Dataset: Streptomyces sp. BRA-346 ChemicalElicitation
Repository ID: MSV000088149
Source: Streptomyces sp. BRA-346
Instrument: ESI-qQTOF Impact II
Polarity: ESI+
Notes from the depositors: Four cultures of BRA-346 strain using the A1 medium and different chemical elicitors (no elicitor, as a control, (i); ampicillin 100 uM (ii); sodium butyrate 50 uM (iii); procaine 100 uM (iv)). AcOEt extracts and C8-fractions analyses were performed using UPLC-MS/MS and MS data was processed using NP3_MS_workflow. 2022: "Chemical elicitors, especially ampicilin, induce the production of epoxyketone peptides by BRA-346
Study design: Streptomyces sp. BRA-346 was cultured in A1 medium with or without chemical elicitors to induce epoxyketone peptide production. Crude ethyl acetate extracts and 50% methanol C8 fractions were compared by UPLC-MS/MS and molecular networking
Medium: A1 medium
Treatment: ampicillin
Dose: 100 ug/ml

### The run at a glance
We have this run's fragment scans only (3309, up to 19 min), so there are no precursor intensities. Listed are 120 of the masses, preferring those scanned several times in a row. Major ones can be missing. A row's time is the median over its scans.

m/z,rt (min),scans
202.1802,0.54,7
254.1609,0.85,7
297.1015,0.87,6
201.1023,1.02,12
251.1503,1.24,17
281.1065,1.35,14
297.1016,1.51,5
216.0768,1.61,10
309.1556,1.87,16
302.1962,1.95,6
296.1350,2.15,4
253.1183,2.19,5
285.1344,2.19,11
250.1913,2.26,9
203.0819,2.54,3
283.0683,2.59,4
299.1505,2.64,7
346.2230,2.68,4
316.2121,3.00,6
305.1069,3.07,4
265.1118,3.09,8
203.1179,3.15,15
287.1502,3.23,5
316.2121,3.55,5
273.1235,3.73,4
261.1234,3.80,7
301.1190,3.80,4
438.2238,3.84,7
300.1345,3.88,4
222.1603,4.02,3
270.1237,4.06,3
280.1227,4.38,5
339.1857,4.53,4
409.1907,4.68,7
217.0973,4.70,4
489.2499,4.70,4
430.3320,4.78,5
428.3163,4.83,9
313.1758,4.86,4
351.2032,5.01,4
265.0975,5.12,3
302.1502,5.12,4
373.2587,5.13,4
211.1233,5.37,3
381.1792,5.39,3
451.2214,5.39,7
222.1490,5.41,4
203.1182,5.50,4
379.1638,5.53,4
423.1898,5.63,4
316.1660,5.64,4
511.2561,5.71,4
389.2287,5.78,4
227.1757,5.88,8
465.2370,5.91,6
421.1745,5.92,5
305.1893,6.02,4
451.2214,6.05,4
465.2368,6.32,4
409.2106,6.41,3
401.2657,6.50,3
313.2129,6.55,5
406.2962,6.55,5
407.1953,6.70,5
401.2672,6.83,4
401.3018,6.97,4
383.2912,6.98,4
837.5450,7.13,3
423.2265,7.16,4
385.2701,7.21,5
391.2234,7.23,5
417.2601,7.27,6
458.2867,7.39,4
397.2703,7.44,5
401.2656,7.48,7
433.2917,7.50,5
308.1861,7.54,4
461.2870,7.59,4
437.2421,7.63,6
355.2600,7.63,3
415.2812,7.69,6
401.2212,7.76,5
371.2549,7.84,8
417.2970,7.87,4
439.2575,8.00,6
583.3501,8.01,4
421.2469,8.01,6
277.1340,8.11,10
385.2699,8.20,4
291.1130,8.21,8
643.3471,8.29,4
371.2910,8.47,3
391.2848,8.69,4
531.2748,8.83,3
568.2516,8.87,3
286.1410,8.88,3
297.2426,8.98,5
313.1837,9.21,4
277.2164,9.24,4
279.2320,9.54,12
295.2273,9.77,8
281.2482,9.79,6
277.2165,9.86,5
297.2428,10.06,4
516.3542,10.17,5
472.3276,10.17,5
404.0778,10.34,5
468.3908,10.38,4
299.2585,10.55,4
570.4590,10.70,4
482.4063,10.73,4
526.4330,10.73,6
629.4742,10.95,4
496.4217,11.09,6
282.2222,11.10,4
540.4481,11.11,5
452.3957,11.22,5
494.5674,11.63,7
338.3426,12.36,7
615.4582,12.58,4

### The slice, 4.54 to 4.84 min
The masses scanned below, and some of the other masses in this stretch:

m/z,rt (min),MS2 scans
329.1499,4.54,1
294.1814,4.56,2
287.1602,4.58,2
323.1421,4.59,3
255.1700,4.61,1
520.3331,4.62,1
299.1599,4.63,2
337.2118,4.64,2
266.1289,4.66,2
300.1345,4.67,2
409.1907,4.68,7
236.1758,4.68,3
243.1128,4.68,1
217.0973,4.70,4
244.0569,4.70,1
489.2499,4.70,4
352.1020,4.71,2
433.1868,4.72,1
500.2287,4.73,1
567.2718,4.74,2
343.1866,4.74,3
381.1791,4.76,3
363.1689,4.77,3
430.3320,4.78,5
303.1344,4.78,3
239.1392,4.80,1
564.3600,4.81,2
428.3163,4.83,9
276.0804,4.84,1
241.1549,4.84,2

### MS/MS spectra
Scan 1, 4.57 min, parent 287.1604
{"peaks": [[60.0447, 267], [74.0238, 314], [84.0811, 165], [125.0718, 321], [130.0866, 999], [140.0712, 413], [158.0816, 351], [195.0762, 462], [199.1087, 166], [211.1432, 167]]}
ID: Tentative composition C13H23N2O5+. (p = 0.73). Class: Carboxylic acids and derivatives.
Fragment ions:
  60.0447: C2H6NO+
  74.0238: C2H4NO2+
  84.0811: C5H10N+
  125.0718: C6H9N2O+
  130.0866: C6H12NO2+
  140.0712: C7H10NO2+
  158.0816: C7H12NO3+
  199.1087: C9H15N2O3+ (loss of C4H8O2)

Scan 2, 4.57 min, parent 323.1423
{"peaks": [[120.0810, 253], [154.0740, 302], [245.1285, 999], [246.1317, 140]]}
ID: Ranked ion formulas (unconfirmed): C16H23N2O3S+, score 0.54. Top candidate: [M+H]+ of C16H22N2O3S. Under C16H23N2O3S+: peaks explained: 245.1285 C14H17N2O2+, 120.0810 C8H10N+. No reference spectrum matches.

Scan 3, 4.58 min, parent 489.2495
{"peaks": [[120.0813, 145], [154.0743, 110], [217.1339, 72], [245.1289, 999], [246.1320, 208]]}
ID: Composition C28H33N4O4+; not identified further. (p = 1.00). Class: Carboxylic acids and derivatives.
Fragment ions:
  120.0813: C8H10N+
  154.0743: C7H10N2O2+•
  217.1339: C13H17N2O+
  245.1289: C14H17N2O2+

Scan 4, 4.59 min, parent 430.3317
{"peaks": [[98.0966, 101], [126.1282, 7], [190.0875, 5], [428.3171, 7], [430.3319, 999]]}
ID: Ion C27H44NO3+, likely [M+H]+ of C27H43NO3; structure open. (p = 0.93).
Fragment ions:
  98.0966: C6H12N+
  126.1282: C8H16N+
  190.0875: C11H12NO2+
  430.3319: C27H44NO3+ precursor

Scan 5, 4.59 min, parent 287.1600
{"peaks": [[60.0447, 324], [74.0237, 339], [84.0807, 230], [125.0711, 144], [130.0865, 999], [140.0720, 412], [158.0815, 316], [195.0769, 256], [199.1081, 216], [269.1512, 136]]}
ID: Tentative composition C13H23N2O5+. (p = 0.73).
Fragment ions:
  60.0447: C2H6NO+
  74.0237: C2H4NO2+
  84.0807: C5H10N+
  125.0711: C6H9N2O+
  130.0865: C6H12NO2+
  140.0720: C7H10NO2+
  158.0815: C7H12NO3+
  199.1081: C9H15N2O3+ (loss of C4H8O2)
  269.1512: C13H21N2O4+ (loss of H2O)

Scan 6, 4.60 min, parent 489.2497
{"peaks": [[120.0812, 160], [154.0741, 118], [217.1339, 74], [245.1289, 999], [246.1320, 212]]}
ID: Composition C28H33N4O4+; not identified further. (p = 1.00). Class: Carboxylic acids and derivatives.
Fragment ions:
  120.0812: C8H10N+
  154.0741: C7H10N2O2+•
  217.1339: C13H17N2O+
  245.1289: C14H17N2O2+

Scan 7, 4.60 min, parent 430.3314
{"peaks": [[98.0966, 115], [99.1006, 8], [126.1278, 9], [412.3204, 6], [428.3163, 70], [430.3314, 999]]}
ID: Ion C27H44NO3+, likely [M+H]+ of C27H43NO3; structure open. (p = 0.94).
Fragment ions:
  98.0966: C6H12N+
  126.1278: C8H16N+
  430.3314: C27H44NO3+ precursor

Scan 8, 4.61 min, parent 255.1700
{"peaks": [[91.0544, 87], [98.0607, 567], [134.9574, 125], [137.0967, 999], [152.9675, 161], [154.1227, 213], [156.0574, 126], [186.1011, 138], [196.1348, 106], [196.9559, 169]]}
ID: Low-mass fragments fit 98.0607 C5H8NO+, 91.0544 C7H7+. Ranked ion formulas (unconfirmed): C13H23N2O3+, score 0.33. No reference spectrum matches.

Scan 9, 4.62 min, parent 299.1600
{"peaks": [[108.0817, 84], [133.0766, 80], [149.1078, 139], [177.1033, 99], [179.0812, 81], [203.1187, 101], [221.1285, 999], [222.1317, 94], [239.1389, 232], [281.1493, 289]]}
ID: Tentative composition C14H23N2O5+. (p = 0.70).
Fragment ions:
  108.0817: C7H10N+
  133.0766: C8H9N2+
  149.1078: C9H13N2+
  177.1033: C10H13N2O+
  203.1187: C12H15N2O+
  221.1285: C12H17N2O2+ (loss of C2H6O3)
  239.1389: C12H19N2O3+ (loss of C2H4O2)

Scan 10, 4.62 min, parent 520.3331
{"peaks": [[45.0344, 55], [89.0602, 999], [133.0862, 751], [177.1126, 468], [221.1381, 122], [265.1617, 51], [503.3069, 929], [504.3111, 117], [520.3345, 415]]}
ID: Level 3: C22H46O12 | [M+NH4]+ | undecaethylene glycol or isomer | O(CCOCCOCCOCCO)CCOCCOCCOCCOCCOCCOCCO. Belongs to Organic oxygen compounds > Organooxygen compounds.
Fragment ions:
  89.0602: C4H9O2+
  133.0862: C6H13O3+
  177.1126: C8H17O4+
  221.1381: C10H21O5+
  503.3069: C22H47O12+ (loss of NH3)
  520.3345: C22H50NO12+ precursor

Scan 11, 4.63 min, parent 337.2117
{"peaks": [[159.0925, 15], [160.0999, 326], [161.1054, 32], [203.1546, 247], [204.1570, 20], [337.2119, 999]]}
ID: Ranked ion formulas (unconfirmed): C18H29N2O4+, score 0.55. Top candidate: [M+H]+ of C18H28N2O4. Under C18H29N2O4+: fragment formulas: 203.1546 C13H19N2+, 159.0925 C10H11N2+. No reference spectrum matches.

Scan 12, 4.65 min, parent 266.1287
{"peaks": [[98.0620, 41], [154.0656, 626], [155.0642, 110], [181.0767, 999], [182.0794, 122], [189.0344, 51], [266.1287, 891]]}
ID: Ion C16H16N3O+, likely [M+H]+ of C16H15N3O; structure open. (p = 0.97).
Fragment ions:
  154.0656: C11H8N+
  181.0767: C12H9N2+ (loss of C4H7NO)
  266.1287: C16H16N3O+ precursor

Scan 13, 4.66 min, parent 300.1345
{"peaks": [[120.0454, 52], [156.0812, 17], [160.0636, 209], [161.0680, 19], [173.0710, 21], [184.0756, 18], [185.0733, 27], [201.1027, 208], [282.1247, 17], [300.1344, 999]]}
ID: Tentative composition C16H18N3O3+. (p = 0.65).
Fragment ions:
  120.0454: C7H6NO+
  156.0812: C11H10N+
  160.0636: C9H8N2O+•
  173.0710: C10H9N2O+
  184.0756: C12H10NO+
  201.1027: C12H13N2O+ (loss of C4H5NO2)
  282.1247: C16H16N3O2+ (loss of H2O)
  300.1344: C16H18N3O3+ precursor

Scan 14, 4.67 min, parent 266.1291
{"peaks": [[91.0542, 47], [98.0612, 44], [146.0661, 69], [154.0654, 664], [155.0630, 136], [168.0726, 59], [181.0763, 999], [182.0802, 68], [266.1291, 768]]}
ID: Ion C16H16N3O+, likely [M+H]+ of C16H15N3O; structure open. (p = 0.97).
Fragment ions:
  91.0542: C7H7+
  98.0612: C5H8NO+
  154.0654: C11H8N+
  181.0763: C12H9N2+ (loss of C4H7NO)
  266.1291: C16H16N3O+ precursor

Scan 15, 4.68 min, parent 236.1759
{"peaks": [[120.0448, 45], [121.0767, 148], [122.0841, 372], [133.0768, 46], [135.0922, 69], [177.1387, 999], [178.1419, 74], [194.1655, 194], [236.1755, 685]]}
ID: Tentative composition C13H22N3O+. (p = 0.68).
Fragment ions:
  120.0448: C7H6NO+
  121.0767: C7H9N2+
  122.0841: C7H10N2+•
  133.0768: C8H9N2+
  135.0922: C8H11N2+
  177.1387: C11H17N2+ (loss of C2H5NO)
  194.1655: C11H20N3+ (loss of C2H2O)
  236.1755: C13H22N3O+ precursor

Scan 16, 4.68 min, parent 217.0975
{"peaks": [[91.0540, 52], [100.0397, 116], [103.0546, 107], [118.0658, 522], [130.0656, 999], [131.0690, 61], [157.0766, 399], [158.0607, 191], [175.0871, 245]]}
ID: Composition C12H13N2O2+; not identified further. (p = 1.00). Class: Indoles and derivatives.
Fragment ions:
  91.0540: C7H7+
  100.0397: C4H6NO2+
  103.0546: C8H7+
  118.0658: C8H8N+ (loss of C4H5NO2)
  130.0656: C9H8N+ (loss of C3H5NO2)
  157.0766: C10H9N2+ (loss of C2H4O2)
  158.0607: C10H8NO+ (loss of C2H5NO)
  175.0871: C10H11N2O+ (loss of C2H2O)

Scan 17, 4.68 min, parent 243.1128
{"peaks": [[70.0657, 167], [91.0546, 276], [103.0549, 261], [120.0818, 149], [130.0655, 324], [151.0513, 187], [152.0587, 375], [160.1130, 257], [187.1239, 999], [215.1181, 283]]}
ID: Ion C14H15N2O2+, likely [M+H]+ of C14H14N2O2; structure open. (p = 0.70).
Fragment ions:
  70.0657: C4H8N+
  91.0546: C7H7+
  103.0549: C8H7+
  120.0818: C8H10N+
  130.0655: C9H8N+
  151.0513: C7H7N2O2+ (loss of C7H8)
  152.0587: C7H8N2O2+•
  160.1130: C11H14N+ (loss of C3HNO2)
  187.1239: C12H15N2+ (loss of C2O2)
  215.1181: C13H15N2O+ (loss of CO)
Ranked candidates for C14H14N2O2 [M+H]+:
  cyclo(6,7-en-Pro-Phe), O=C1NC(Cc2ccccc2)C(=O)N2CCC=C12: 19%
  not listed: 81%

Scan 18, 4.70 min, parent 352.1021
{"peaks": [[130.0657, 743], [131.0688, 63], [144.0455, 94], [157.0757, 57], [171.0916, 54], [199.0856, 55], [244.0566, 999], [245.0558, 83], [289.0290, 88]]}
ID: Low-mass fragments fit 171.0916 C11H11N2+, 130.0657 C9H8N+. Often a marker: 130.0657 (indole methylene); isomers are possible. No confident formula. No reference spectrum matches.

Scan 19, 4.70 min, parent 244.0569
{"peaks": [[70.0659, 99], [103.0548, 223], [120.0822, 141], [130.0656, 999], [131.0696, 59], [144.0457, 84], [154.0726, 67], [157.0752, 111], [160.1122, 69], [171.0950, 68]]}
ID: Low-mass fragments fit 130.0656 C9H8N+, 103.0548 C8H7+, 70.0659 C4H8N+. Often a marker: 130.0656 (indole methylene); isomers are possible. Ranked ion formulas (unconfirmed): C11H15ClNOS+, score 0.25. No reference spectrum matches.

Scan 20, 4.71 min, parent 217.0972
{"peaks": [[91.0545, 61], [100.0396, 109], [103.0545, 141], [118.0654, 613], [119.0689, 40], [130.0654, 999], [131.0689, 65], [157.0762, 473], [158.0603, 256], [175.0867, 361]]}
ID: Composition C12H13N2O2+; not identified further. (p = 1.00). Class: Indoles and derivatives.
Fragment ions:
  91.0545: C7H7+
  100.0396: C4H6NO2+
  103.0545: C8H7+
  118.0654: C8H8N+ (loss of C4H5NO2)
  130.0654: C9H8N+ (loss of C3H5NO2)
  157.0762: C10H9N2+ (loss of C2H4O2)
  158.0603: C10H8NO+ (loss of C2H5NO)
  175.0867: C10H11N2O+ (loss of C2H2O)

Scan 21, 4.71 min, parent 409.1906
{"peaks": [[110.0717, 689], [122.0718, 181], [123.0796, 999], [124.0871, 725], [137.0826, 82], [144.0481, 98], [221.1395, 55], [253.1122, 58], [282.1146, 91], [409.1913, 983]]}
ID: Low-mass fragments fit 124.0871 C6H10N3+, 122.0718 C6H8N3+, 110.0717 C5H8N3+. Often a marker: 110.0717 (histidine immonium); isomers are possible. Ranked ion formulas (unconfirmed): C19H29N4O4S+, score 0.15. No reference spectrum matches.

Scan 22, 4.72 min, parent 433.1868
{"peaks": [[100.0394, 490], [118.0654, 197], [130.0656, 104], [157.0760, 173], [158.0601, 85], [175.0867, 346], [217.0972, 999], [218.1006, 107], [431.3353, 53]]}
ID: Composition C24H25N4O4+; not identified further. (p = 1.00). Class: Indoles and derivatives.
Fragment ions:
  100.0394: C4H6NO2+
  118.0654: C8H8N+
  130.0656: C9H8N+
  157.0760: C10H9N2+
  158.0601: C10H8NO+
  175.0867: C10H11N2O+
  217.0972: C12H13N2O2+

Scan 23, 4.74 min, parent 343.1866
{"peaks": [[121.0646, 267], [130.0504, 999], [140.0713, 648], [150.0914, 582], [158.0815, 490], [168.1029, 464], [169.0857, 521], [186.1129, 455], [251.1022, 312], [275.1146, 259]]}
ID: Tentatively TMC-86A, C=C(C)CC(NC(=O)C(CO)NC(=O)CCC)C(=O)C1(CO)CO1 or a related isomer (C16H26N2O6, [M+H]+). (p = 0.51).
Fragment ions:
  121.0646: C8H9O+
  130.0504: C5H8NO3+
  140.0713: C7H10NO2+
  150.0914: C9H12NO+
  158.0815: C7H12NO3+
  168.1029: C9H14NO2+
  169.0857: C9H13O3+
  186.1129: C9H16NO3+
Ranked candidates for C16H26N2O6 [M+H]+:
  TMC-86A, C=C(C)CC(NC(=O)C(CO)NC(=O)CCC)C(=O)C1(CO)CO1: 26%
  C=C(C)CC(NC(=O)C(CO)NC(=O)CCC)C(=O)C1OC1CO: 14%
  not listed: 60%

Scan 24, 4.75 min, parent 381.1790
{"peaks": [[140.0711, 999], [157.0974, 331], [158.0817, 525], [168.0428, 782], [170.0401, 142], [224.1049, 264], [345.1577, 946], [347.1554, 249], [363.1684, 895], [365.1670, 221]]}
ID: Precursor loses H2O to 363.1684, 2 H2O to 345.1577. Ranked ion formulas (unconfirmed): C20H26N2NaO4+, score 0.16. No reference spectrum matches.

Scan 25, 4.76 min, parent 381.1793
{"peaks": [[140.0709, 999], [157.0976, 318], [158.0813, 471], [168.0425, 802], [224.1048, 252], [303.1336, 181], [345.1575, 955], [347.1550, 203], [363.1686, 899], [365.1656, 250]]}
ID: Precursor loses H2O to 363.1686, C6H6 to 303.1336. Ranked ion formulas (unconfirmed): C20H26N2NaO4+, score 0.15. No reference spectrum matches.

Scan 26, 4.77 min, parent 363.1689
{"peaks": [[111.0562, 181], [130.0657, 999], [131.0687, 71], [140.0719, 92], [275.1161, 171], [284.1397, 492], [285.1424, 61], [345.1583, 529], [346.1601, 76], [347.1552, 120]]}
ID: Precursor loses H2O to 345.1583. Low-mass fragments fit 140.0719 C7H10NO2+, 130.0657 C9H8N+, 111.0562 C5H7N2O+. Often a marker: 130.0657 (indole methylene); isomers are possible. No confident formula. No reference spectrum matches.

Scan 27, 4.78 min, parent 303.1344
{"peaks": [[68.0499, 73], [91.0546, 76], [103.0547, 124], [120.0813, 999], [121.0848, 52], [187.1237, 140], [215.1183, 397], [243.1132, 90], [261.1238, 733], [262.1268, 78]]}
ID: Composition C16H19N2O4+; not identified further. (p = 1.00). Class: Carboxylic acids and derivatives.
Fragment ions:
  68.0499: C4H6N+
  91.0546: C7H7+
  103.0547: C8H7+
  120.0813: C8H10N+
  187.1237: C12H15N2+
  215.1183: C13H15N2O+ (loss of C3H4O3)
  243.1132: C14H15N2O2+ (loss of C2H4O2)
  261.1238: C14H17N2O3+ (loss of C2H2O)

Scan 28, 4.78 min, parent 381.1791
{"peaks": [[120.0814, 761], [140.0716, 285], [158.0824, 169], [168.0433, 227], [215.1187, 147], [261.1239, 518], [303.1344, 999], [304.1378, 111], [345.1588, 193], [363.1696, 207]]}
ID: Precursor loses H2O to 363.1696, 2 H2O to 345.1588, C6H6 to 303.1344. Low-mass fragments fit 158.0824 C7H12NO3+, 140.0716 C7H10NO2+, 120.0814 C8H10N+. Often a marker: 120.0814 (phenylalanine immonium); isomers are possible. Ranked ion formulas (unconfirmed): C20H26N2NaO4+, score 0.11. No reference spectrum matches.

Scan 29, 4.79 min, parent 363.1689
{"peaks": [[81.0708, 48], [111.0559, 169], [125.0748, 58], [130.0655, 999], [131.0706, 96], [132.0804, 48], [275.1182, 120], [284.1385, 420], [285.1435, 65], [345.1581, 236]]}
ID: Precursor loses H2O to 345.1581. Low-mass fragments fit 130.0655 C9H8N+, 111.0559 C5H7N2O+. Often a marker: 130.0655 (indole methylene); isomers are possible. No confident formula. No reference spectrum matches.

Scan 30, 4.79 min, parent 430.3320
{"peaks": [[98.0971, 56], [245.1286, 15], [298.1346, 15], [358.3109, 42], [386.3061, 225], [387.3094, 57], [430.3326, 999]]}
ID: Composition C27H44NO3+; not identified further. (p = 0.98).
Fragment ions:
  98.0971: C6H12N+
  358.3109: C24H40NO+ (loss of C3H4O2)
  386.3061: C25H40NO2+ (loss of C2H4O)
  430.3326: C27H44NO3+ precursor

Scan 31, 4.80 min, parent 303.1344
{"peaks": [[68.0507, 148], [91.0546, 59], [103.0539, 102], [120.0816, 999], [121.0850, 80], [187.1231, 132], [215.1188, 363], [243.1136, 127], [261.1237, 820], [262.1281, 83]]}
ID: Tentatively Nigrosporaamide A, CC(=O)OC1CC2C(=O)NC(Cc3ccccc3)C(=O)N2C1 or a related isomer (C16H18N2O4, [M+H]+). (p = 0.63). Class: Carboxylic acids and derivatives.
Fragment ions:
  68.0507: C4H6N+
  91.0546: C7H7+
  103.0539: C8H7+
  120.0816: C8H10N+
  187.1231: C12H15N2+
  215.1188: C13H15N2O+ (loss of C3H4O3)
  243.1136: C14H15N2O2+ (loss of C2H4O2)
  261.1237: C14H17N2O3+ (loss of C2H2O)

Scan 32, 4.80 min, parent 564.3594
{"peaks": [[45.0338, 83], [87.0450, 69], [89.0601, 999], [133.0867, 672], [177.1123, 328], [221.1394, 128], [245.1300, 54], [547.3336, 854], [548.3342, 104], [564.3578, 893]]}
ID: C24H50O13, [M+NH4]+: dodecaethylene glycol or an isomer (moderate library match). OCCOCCOCCOCCOCCOCCOCCOCCOCCOCCOCCOCCO. Class: Organic oxygen compounds > Organooxygen compounds.
Fragment ions:
  87.0450: C4H7O2+
  89.0601: C4H9O2+
  133.0867: C6H13O3+
  177.1123: C8H17O4+
  221.1394: C10H21O5+
  547.3336: C24H51O13+ (loss of NH3)
  564.3578: C24H54NO13+ precursor

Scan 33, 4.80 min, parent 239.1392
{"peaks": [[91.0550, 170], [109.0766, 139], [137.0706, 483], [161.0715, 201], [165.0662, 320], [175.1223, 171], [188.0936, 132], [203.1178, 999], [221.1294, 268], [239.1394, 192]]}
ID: Composition C12H19N2O3+; not identified further. (p = 0.94).
Fragment ions:
  91.0550: C7H7+
  109.0766: C6H9N2+
  137.0706: C7H9N2O+
  161.0715: C9H9N2O+
  165.0662: C8H9N2O2+ (loss of C4H10O)
  203.1178: C12H15N2O+ (loss of 2 H2O)
  221.1294: C12H17N2O2+ (loss of H2O)
  239.1394: C12H19N2O3+ precursor

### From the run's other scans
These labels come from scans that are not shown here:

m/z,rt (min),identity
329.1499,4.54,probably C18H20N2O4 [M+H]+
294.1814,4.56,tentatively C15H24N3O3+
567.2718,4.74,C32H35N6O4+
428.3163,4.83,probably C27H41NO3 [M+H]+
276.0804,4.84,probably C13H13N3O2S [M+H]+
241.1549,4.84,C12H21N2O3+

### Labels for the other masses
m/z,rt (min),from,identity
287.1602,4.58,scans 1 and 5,tentatively C13H23N2O5+
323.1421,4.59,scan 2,not assigned
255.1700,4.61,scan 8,not assigned
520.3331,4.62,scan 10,"tentatively undecaethylene glycol or an isomer, C22H46O12 [M+NH4]+, usually a lab contaminant"
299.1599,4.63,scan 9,tentatively C14H23N2O5+
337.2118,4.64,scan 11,not assigned
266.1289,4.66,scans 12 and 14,probably C16H15N3O [M+H]+
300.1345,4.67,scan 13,tentatively C16H18N3O3+
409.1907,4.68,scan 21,not assigned
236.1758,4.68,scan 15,tentatively C13H22N3O+
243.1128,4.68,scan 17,probably C14H14N2O2 [M+H]+
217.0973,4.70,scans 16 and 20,C12H13N2O2+
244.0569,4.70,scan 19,not assigned
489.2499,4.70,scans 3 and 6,C28H33N4O4+
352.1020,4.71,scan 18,not assigned
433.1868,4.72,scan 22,C24H25N4O4+
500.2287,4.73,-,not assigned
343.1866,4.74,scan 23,"tentatively TMC-86A or an isomer, C16H26N2O6 [M+H]+"
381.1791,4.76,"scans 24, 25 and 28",not assigned
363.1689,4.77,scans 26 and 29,not assigned
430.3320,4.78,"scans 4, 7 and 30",probably C27H43NO3 [M+H]+
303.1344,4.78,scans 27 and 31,"tentatively Nigrosporaamide A or an isomer, C16H18N2O4 [M+H]+"
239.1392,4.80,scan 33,C12H19N2O3+
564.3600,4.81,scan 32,"tentatively dodecaethylene glycol or an isomer, C24H50O13 [M+NH4]+, usually a lab contaminant"